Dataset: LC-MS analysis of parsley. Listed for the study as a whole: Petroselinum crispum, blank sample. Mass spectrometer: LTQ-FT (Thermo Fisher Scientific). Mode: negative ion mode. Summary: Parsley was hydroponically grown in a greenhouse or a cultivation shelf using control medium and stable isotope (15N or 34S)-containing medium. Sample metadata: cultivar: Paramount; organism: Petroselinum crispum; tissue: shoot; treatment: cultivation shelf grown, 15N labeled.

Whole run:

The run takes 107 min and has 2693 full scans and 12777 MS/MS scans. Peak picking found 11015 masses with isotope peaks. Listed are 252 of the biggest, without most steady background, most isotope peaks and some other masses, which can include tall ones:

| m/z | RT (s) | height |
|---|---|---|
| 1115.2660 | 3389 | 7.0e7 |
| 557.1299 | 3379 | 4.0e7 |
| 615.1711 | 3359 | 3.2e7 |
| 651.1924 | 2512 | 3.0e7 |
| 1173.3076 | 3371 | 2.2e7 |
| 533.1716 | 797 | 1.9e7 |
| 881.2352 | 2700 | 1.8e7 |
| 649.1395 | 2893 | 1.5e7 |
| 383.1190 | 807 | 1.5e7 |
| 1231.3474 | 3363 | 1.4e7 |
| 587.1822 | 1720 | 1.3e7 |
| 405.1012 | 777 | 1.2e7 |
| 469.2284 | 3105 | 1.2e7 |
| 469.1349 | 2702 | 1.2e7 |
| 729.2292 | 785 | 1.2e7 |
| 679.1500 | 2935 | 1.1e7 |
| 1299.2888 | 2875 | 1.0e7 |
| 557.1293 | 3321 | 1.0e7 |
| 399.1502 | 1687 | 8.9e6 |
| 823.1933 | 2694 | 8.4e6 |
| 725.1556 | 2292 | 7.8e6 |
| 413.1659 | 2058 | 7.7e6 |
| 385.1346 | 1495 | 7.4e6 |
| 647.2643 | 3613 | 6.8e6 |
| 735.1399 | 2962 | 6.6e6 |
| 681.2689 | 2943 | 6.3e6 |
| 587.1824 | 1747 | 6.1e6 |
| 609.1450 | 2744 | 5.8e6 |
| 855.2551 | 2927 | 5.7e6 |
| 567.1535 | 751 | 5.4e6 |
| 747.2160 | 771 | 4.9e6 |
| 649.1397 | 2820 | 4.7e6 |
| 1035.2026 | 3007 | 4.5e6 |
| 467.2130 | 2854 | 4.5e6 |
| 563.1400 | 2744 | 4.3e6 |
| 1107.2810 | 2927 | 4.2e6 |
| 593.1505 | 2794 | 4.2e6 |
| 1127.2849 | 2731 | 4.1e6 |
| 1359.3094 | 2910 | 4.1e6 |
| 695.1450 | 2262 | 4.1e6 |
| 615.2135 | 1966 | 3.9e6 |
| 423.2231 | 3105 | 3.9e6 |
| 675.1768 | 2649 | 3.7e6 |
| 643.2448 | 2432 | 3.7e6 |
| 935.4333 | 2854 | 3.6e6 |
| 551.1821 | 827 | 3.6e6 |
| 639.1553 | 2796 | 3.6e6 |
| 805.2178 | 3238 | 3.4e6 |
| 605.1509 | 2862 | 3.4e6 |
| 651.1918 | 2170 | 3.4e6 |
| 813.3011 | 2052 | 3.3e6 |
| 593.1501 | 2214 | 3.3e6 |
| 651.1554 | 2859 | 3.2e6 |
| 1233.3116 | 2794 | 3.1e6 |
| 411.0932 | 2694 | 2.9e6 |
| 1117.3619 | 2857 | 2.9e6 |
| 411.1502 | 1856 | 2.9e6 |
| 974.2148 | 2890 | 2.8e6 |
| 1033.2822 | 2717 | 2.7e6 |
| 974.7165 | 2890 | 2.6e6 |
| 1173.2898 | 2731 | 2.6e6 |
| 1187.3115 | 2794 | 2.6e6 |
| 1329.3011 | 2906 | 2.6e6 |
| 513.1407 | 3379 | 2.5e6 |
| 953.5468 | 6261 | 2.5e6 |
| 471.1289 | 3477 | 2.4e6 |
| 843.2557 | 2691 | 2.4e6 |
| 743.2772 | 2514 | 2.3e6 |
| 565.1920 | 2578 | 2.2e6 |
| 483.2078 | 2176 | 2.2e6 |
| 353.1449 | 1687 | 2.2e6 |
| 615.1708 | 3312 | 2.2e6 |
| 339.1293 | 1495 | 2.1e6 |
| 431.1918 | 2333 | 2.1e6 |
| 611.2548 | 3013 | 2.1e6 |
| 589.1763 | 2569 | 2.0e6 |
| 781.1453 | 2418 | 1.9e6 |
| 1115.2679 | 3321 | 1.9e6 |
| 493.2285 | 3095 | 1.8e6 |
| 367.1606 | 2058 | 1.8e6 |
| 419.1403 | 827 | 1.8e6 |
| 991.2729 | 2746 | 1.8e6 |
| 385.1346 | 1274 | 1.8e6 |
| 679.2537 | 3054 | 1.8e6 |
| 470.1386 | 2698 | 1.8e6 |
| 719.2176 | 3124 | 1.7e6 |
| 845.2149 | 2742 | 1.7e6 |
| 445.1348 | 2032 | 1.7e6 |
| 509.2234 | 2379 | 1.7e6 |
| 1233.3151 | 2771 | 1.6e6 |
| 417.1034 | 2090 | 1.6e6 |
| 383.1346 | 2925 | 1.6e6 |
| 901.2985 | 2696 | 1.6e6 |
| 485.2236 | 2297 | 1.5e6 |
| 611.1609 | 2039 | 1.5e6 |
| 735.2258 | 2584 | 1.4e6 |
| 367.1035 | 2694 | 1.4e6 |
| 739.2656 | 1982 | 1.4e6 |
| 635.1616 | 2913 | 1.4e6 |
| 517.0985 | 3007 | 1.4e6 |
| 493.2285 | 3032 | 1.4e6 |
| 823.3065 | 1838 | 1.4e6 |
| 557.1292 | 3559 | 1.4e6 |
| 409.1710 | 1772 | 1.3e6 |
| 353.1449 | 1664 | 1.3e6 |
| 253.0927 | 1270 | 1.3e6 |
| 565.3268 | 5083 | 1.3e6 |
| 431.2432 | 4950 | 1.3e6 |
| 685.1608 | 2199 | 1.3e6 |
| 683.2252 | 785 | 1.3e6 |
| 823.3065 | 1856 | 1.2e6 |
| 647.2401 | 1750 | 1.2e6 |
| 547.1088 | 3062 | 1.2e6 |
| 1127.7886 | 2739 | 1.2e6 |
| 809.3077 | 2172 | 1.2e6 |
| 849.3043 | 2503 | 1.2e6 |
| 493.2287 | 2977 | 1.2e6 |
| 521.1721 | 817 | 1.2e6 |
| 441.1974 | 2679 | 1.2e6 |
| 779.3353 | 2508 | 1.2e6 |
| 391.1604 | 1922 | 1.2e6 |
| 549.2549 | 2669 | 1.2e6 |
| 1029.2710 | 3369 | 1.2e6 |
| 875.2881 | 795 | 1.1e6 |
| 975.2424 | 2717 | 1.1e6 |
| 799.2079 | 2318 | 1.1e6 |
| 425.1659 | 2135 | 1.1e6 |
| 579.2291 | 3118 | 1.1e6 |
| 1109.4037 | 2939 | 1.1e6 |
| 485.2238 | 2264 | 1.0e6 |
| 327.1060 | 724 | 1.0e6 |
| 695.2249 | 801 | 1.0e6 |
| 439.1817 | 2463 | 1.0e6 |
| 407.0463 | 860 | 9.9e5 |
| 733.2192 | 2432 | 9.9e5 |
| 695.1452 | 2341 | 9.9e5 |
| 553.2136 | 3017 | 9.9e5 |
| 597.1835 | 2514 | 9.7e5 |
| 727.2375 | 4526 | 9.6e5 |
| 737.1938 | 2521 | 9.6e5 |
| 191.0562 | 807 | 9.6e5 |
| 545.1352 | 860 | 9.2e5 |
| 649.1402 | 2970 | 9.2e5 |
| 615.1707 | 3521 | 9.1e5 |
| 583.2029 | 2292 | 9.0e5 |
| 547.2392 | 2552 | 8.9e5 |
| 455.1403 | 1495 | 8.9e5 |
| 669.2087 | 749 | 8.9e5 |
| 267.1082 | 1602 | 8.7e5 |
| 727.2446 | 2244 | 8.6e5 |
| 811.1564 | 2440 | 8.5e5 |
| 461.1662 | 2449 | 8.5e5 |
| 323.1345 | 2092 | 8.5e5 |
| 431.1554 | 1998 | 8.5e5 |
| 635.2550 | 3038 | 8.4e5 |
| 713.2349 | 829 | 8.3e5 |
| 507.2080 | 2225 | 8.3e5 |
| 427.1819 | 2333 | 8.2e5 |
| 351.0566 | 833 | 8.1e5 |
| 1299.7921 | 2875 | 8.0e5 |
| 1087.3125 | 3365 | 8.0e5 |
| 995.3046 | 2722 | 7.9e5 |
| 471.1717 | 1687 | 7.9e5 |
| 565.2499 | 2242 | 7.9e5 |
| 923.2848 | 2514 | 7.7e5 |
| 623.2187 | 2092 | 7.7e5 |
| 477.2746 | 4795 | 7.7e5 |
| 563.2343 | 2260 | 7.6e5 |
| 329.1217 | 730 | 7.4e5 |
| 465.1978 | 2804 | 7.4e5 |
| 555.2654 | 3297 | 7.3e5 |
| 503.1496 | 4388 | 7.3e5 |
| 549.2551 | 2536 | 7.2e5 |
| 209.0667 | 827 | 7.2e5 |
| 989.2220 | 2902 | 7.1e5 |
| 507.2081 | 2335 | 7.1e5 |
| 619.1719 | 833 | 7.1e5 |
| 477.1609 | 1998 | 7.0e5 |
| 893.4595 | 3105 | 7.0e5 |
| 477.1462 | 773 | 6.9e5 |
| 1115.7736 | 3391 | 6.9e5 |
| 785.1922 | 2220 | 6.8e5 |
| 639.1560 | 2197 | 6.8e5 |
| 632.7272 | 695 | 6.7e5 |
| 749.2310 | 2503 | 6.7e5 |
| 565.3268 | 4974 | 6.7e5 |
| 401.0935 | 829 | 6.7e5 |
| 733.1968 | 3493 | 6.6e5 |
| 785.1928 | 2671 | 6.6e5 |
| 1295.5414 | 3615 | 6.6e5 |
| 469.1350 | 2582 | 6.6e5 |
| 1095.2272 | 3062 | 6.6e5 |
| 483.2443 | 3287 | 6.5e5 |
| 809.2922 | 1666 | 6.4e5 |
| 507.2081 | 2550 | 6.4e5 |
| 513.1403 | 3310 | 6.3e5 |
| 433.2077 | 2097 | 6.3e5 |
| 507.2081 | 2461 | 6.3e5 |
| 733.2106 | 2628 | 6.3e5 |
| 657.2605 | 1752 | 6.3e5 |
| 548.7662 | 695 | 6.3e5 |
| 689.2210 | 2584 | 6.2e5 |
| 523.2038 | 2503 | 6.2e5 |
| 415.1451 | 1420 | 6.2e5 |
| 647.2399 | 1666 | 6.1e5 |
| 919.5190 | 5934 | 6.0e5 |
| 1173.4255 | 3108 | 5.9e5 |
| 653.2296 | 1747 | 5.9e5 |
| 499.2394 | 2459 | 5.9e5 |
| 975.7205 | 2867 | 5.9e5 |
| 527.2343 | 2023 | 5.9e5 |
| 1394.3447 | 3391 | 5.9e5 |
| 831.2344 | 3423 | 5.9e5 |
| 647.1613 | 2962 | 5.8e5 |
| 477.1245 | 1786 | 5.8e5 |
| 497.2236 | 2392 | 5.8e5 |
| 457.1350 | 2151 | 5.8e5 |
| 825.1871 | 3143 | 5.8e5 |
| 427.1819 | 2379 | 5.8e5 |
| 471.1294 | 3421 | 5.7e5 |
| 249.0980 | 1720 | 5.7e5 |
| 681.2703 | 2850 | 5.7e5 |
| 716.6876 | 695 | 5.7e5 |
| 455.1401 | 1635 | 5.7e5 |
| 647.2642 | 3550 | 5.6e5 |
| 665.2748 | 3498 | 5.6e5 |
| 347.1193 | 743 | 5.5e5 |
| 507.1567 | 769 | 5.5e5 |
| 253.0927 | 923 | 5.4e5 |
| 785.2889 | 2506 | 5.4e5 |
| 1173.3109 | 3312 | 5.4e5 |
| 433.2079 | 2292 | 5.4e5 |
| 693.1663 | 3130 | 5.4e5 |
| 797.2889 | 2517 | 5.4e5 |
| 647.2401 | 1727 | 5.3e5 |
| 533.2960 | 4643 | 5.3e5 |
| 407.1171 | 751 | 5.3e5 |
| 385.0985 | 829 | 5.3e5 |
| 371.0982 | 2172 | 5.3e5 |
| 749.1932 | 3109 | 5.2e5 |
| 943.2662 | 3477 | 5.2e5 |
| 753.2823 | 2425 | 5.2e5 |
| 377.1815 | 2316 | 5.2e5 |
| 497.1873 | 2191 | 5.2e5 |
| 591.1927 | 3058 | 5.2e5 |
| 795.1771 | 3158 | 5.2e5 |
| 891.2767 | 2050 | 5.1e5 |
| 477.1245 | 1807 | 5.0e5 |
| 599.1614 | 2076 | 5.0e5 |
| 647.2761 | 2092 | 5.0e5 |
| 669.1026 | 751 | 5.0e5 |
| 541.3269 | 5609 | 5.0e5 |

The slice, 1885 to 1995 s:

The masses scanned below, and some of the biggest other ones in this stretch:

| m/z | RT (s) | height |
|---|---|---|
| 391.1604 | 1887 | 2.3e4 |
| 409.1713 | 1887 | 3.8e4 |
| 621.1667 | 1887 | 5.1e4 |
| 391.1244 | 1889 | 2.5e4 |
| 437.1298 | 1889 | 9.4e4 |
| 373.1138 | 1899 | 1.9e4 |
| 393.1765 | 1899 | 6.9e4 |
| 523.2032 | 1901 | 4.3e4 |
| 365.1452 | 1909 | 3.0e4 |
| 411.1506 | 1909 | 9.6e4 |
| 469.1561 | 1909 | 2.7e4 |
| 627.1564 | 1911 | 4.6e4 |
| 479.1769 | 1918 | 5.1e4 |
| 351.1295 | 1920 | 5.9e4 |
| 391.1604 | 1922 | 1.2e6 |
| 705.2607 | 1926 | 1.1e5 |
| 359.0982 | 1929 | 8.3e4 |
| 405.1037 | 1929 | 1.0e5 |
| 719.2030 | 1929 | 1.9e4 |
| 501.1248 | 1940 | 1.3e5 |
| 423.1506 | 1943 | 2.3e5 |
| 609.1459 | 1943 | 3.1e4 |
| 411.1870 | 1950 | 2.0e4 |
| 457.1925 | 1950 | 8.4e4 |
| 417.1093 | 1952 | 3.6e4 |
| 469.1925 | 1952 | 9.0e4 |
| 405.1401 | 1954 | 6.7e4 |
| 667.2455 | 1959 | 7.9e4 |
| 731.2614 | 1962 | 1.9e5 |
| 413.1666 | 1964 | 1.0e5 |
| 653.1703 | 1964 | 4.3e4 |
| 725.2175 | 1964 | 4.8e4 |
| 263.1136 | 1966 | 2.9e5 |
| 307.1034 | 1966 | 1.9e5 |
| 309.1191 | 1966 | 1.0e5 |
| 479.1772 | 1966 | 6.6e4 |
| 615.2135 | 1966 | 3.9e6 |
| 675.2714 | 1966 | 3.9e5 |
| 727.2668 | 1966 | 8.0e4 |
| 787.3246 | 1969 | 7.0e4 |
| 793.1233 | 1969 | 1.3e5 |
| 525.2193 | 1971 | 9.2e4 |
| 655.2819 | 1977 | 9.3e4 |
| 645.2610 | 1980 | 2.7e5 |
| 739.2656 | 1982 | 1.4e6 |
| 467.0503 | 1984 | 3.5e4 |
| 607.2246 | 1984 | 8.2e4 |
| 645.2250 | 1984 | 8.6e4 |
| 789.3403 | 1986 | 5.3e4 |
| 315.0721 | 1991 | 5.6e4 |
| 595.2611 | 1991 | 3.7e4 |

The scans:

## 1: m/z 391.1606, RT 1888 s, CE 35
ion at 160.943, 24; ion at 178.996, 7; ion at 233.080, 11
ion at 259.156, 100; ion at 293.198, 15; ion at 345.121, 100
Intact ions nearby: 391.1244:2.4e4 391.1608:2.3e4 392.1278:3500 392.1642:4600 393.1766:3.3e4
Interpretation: Composition C17H27O10-; not identified further. A better scan would help confirm this. The spectrum may be mixed.

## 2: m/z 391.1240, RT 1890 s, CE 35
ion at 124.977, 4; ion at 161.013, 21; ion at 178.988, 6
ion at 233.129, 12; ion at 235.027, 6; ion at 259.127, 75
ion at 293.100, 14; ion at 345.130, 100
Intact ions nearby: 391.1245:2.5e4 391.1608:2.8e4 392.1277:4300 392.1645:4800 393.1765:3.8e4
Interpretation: Tentative composition C16H23O11-. This ion alone may not settle the call. Some main peaks are unassigned, so the spectrum may be mixed. The spectrum may be mixed.

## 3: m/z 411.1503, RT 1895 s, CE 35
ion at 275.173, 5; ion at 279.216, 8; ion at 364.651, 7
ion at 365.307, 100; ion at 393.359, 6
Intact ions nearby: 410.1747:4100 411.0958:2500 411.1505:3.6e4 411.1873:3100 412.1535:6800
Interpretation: Composition C16H27O12-; not identified further. A better scan would help confirm this. Some main peaks are unassigned, so the spectrum may be mixed.

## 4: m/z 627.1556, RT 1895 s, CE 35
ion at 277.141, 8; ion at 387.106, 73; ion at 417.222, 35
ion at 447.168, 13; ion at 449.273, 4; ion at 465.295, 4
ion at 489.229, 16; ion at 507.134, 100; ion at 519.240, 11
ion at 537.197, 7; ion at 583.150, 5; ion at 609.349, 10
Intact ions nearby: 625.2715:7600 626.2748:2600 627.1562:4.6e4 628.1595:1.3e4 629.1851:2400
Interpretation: Tentative composition C27H31O17-. A better scan would help confirm this.

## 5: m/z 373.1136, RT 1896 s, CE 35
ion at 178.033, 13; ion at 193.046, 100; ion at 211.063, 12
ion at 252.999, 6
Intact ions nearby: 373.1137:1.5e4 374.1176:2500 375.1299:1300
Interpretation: Tentative composition C16H21O10-. Some main peaks are unassigned, so the spectrum may be mixed.

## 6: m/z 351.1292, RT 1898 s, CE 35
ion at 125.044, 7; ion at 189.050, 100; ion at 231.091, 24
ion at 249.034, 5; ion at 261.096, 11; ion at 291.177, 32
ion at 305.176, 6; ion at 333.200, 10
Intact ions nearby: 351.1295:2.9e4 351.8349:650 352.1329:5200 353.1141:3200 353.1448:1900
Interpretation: Tentative composition C14H23O10-. A better scan would help confirm this. Some main peaks are unassigned, so the spectrum may be mixed.

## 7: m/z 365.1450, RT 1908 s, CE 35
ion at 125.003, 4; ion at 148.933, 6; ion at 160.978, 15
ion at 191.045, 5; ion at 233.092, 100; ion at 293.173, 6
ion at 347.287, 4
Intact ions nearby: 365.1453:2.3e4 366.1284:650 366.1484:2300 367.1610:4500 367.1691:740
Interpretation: Tentative composition C15H25O10-. This ion alone may not settle the call. Some main peaks are unassigned, so the spectrum may be mixed.

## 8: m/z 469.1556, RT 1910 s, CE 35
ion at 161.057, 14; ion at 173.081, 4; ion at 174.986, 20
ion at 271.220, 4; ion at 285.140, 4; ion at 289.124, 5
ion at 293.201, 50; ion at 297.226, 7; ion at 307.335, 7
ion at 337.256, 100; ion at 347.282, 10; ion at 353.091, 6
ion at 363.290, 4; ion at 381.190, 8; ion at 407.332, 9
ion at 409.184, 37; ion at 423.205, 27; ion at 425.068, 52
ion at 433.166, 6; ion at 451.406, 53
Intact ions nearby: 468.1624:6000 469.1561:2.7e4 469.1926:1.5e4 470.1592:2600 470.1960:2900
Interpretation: Tentative composition C18H29O14-. A better scan would help confirm this. Some main peaks are unassigned, so the spectrum may be mixed.

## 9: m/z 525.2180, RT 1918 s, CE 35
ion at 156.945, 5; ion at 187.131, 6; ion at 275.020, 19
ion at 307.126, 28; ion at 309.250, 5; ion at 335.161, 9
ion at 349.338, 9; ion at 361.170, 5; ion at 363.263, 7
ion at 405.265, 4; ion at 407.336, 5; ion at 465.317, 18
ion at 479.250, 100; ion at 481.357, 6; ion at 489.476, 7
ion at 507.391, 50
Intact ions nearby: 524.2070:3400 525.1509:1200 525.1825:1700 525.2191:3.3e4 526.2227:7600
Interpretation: Tentative composition C22H37O14-. A better scan would help confirm this. Some main peaks are unassigned, so the spectrum may be mixed.

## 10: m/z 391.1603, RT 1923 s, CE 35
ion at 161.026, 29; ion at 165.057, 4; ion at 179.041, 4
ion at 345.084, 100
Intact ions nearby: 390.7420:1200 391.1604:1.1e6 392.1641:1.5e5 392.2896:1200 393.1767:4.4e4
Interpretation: Tentative composition C17H27O10-. A better scan would help confirm this. Some main peaks are unassigned, so the spectrum may be mixed.

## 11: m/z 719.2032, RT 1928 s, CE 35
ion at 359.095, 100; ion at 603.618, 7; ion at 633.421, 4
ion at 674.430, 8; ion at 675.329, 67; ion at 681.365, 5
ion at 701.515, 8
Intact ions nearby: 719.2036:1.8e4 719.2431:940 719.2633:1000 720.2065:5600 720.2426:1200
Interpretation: Tentative composition C30H39O20-.

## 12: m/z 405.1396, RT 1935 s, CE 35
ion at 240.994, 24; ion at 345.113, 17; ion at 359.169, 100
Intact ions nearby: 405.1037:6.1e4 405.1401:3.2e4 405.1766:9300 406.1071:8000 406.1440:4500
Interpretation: Tentative composition C17H25O11-. This ion alone may not settle the call. Some main peaks are unassigned, so the spectrum may be mixed. The spectrum may be mixed.

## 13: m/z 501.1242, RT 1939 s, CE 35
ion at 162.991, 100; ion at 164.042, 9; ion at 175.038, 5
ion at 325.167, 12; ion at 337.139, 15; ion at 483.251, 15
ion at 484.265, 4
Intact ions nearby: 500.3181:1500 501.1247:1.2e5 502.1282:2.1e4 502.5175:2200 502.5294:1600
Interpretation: Composition C21H25O14-; not identified further. A better scan would help confirm this. Some main peaks are unassigned, so the spectrum may be mixed.

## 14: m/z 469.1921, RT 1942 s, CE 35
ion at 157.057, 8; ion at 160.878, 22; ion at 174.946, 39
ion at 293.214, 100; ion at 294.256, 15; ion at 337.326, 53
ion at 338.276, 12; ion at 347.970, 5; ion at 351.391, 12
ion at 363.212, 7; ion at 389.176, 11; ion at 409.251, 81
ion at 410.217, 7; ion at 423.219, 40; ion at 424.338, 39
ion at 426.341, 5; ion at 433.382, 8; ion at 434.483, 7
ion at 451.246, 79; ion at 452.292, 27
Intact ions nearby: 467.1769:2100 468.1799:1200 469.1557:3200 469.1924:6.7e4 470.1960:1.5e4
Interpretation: Composition C19H33O13-; not identified further. A better scan would help confirm this. Some main peaks are unassigned, so the spectrum may be mixed.

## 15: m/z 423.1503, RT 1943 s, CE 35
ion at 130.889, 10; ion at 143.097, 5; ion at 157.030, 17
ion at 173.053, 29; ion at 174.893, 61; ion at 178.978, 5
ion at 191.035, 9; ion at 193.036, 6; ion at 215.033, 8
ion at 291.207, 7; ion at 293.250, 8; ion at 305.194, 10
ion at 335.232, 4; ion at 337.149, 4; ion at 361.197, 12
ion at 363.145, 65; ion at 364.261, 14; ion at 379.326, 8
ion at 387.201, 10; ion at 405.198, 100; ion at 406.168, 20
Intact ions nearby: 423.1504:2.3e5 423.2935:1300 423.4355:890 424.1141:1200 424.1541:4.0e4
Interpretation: Composition C17H27O12-; not identified further. A better scan would help confirm this. Some main peaks are unassigned, so the spectrum may be mixed.

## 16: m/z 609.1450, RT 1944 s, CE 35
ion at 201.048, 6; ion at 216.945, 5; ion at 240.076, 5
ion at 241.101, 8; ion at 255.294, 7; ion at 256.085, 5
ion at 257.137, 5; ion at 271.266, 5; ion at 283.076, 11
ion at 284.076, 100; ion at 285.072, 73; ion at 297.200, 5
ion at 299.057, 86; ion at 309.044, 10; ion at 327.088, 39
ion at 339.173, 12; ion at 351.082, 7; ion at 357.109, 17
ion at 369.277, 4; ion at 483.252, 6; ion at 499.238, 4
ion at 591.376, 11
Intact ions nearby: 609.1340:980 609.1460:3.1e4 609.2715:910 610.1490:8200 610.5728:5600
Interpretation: Tentative composition C27H29O16-.
Peak formulas, by exact mass:
  283.076 C20H11O2-
  299.057 C16H11O6-
  327.088 C18H15O6-

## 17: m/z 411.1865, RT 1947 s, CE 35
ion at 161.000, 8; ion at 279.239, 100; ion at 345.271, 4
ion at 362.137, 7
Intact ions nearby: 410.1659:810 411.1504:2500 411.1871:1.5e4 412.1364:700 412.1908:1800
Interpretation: Tentative composition C17H31O11-. This ion alone may not settle the call. Some main peaks are unassigned, so the spectrum may be mixed.

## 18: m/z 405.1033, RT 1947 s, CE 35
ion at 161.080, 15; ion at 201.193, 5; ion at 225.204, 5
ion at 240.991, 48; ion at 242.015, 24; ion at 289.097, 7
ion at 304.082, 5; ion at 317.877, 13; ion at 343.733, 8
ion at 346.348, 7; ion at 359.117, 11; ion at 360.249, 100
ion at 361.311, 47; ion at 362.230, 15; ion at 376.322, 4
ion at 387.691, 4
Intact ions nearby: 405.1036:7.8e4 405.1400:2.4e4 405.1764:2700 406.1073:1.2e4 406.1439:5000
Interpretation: Composition C16H21O12-; not identified further. This ion alone may not settle the call. Some main peaks are unassigned, so the spectrum may be mixed.

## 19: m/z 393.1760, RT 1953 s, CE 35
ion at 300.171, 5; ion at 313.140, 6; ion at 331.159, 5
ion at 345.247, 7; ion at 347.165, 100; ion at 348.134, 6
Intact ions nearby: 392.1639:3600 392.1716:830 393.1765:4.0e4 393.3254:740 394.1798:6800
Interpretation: Tentative composition C17H29O10-.

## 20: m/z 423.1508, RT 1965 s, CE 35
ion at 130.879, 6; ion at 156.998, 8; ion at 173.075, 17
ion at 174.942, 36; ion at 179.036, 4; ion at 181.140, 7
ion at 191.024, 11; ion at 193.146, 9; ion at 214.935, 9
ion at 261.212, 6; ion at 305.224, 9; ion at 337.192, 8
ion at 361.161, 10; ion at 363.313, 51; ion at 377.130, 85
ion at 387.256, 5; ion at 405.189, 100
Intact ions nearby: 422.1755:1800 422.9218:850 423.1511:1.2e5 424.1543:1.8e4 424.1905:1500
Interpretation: Tentative composition C17H27O12-. This ion alone may not settle the call. Some main peaks are unassigned, so the spectrum may be mixed.

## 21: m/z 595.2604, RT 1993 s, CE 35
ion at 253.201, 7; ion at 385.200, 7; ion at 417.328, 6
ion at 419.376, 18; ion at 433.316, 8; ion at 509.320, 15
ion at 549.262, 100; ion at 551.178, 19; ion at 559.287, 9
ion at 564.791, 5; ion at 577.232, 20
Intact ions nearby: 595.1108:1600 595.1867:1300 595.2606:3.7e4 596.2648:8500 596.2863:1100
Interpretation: Tentative composition C26H43O15-.

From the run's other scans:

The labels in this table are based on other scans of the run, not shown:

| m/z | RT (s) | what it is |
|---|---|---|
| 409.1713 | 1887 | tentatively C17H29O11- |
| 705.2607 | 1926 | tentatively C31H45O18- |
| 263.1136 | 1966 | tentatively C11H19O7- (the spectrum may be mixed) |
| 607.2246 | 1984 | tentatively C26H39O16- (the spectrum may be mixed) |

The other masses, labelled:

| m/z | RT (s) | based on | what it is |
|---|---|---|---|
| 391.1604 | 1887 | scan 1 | probably C17H27O10- (the spectrum may be mixed) |
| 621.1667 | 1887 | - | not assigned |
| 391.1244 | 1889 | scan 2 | tentatively C16H23O11- (the spectrum may be mixed) |
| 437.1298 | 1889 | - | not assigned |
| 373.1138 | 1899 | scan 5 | tentatively C16H21O10- (the spectrum may be mixed) |
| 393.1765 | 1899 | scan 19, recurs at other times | tentatively C17H29O10- (perhaps background, or a peak's tail) |
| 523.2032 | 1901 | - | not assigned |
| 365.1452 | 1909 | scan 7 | tentatively C15H25O10- (the spectrum may be mixed) |
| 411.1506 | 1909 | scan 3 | probably C16H27O12- (the spectrum may be mixed) |
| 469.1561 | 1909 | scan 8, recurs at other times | tentatively C18H29O14- (the spectrum may be mixed) (perhaps background, or a peak's tail) |
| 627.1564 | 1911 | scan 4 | tentatively C27H31O17- |
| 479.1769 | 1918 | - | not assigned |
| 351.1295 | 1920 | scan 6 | tentatively C14H23O10- (the spectrum may be mixed) |
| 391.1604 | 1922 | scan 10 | tentatively C17H27O10- (the spectrum may be mixed) |
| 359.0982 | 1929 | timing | probably [M-H]- of the molecule that gives 405.1037 (C15H20O10) |
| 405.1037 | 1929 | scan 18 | probably C16H21O12- (the spectrum may be mixed), which with 359.0982 and 719.2030 fits [M+HCOO]- of C15H20O10 |
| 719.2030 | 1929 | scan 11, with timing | probably [2M-H]- of the molecule that gives 405.1037 (C15H20O10) |
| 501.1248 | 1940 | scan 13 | probably C21H25O14- (the spectrum may be mixed) |
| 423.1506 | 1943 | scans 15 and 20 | probably C17H27O12- (the spectrum may be mixed) |
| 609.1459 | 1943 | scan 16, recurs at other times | tentatively C27H29O16- (perhaps background, or a peak's tail) |
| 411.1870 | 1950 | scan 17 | tentatively C17H31O11- (the spectrum may be mixed) |
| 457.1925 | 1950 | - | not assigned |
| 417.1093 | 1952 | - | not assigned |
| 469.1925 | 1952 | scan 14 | probably C19H33O13- (the spectrum may be mixed) |
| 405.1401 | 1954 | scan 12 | tentatively C17H25O11- (the spectrum may be mixed) |
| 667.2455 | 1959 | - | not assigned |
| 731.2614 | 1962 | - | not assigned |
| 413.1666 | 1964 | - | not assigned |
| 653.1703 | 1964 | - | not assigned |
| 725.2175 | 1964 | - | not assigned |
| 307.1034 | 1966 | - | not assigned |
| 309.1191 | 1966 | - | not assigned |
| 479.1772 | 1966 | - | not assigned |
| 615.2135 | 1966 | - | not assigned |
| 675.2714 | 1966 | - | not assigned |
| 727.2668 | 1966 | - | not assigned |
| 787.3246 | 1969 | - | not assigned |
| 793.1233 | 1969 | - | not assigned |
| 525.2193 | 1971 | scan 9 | tentatively C22H37O14- (the spectrum may be mixed) |
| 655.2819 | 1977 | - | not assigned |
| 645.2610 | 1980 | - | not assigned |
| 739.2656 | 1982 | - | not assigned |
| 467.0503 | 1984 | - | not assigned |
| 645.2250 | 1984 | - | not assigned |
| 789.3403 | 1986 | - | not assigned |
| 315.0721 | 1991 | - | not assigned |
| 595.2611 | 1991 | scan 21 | tentatively C26H43O15- |

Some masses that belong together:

- At 1929 s, 3 masses probably come from one molecule, C15H20O10: 405.1037 [M+HCOO]-, 359.0982 [M-H]- and 719.2030 [2M-H]-.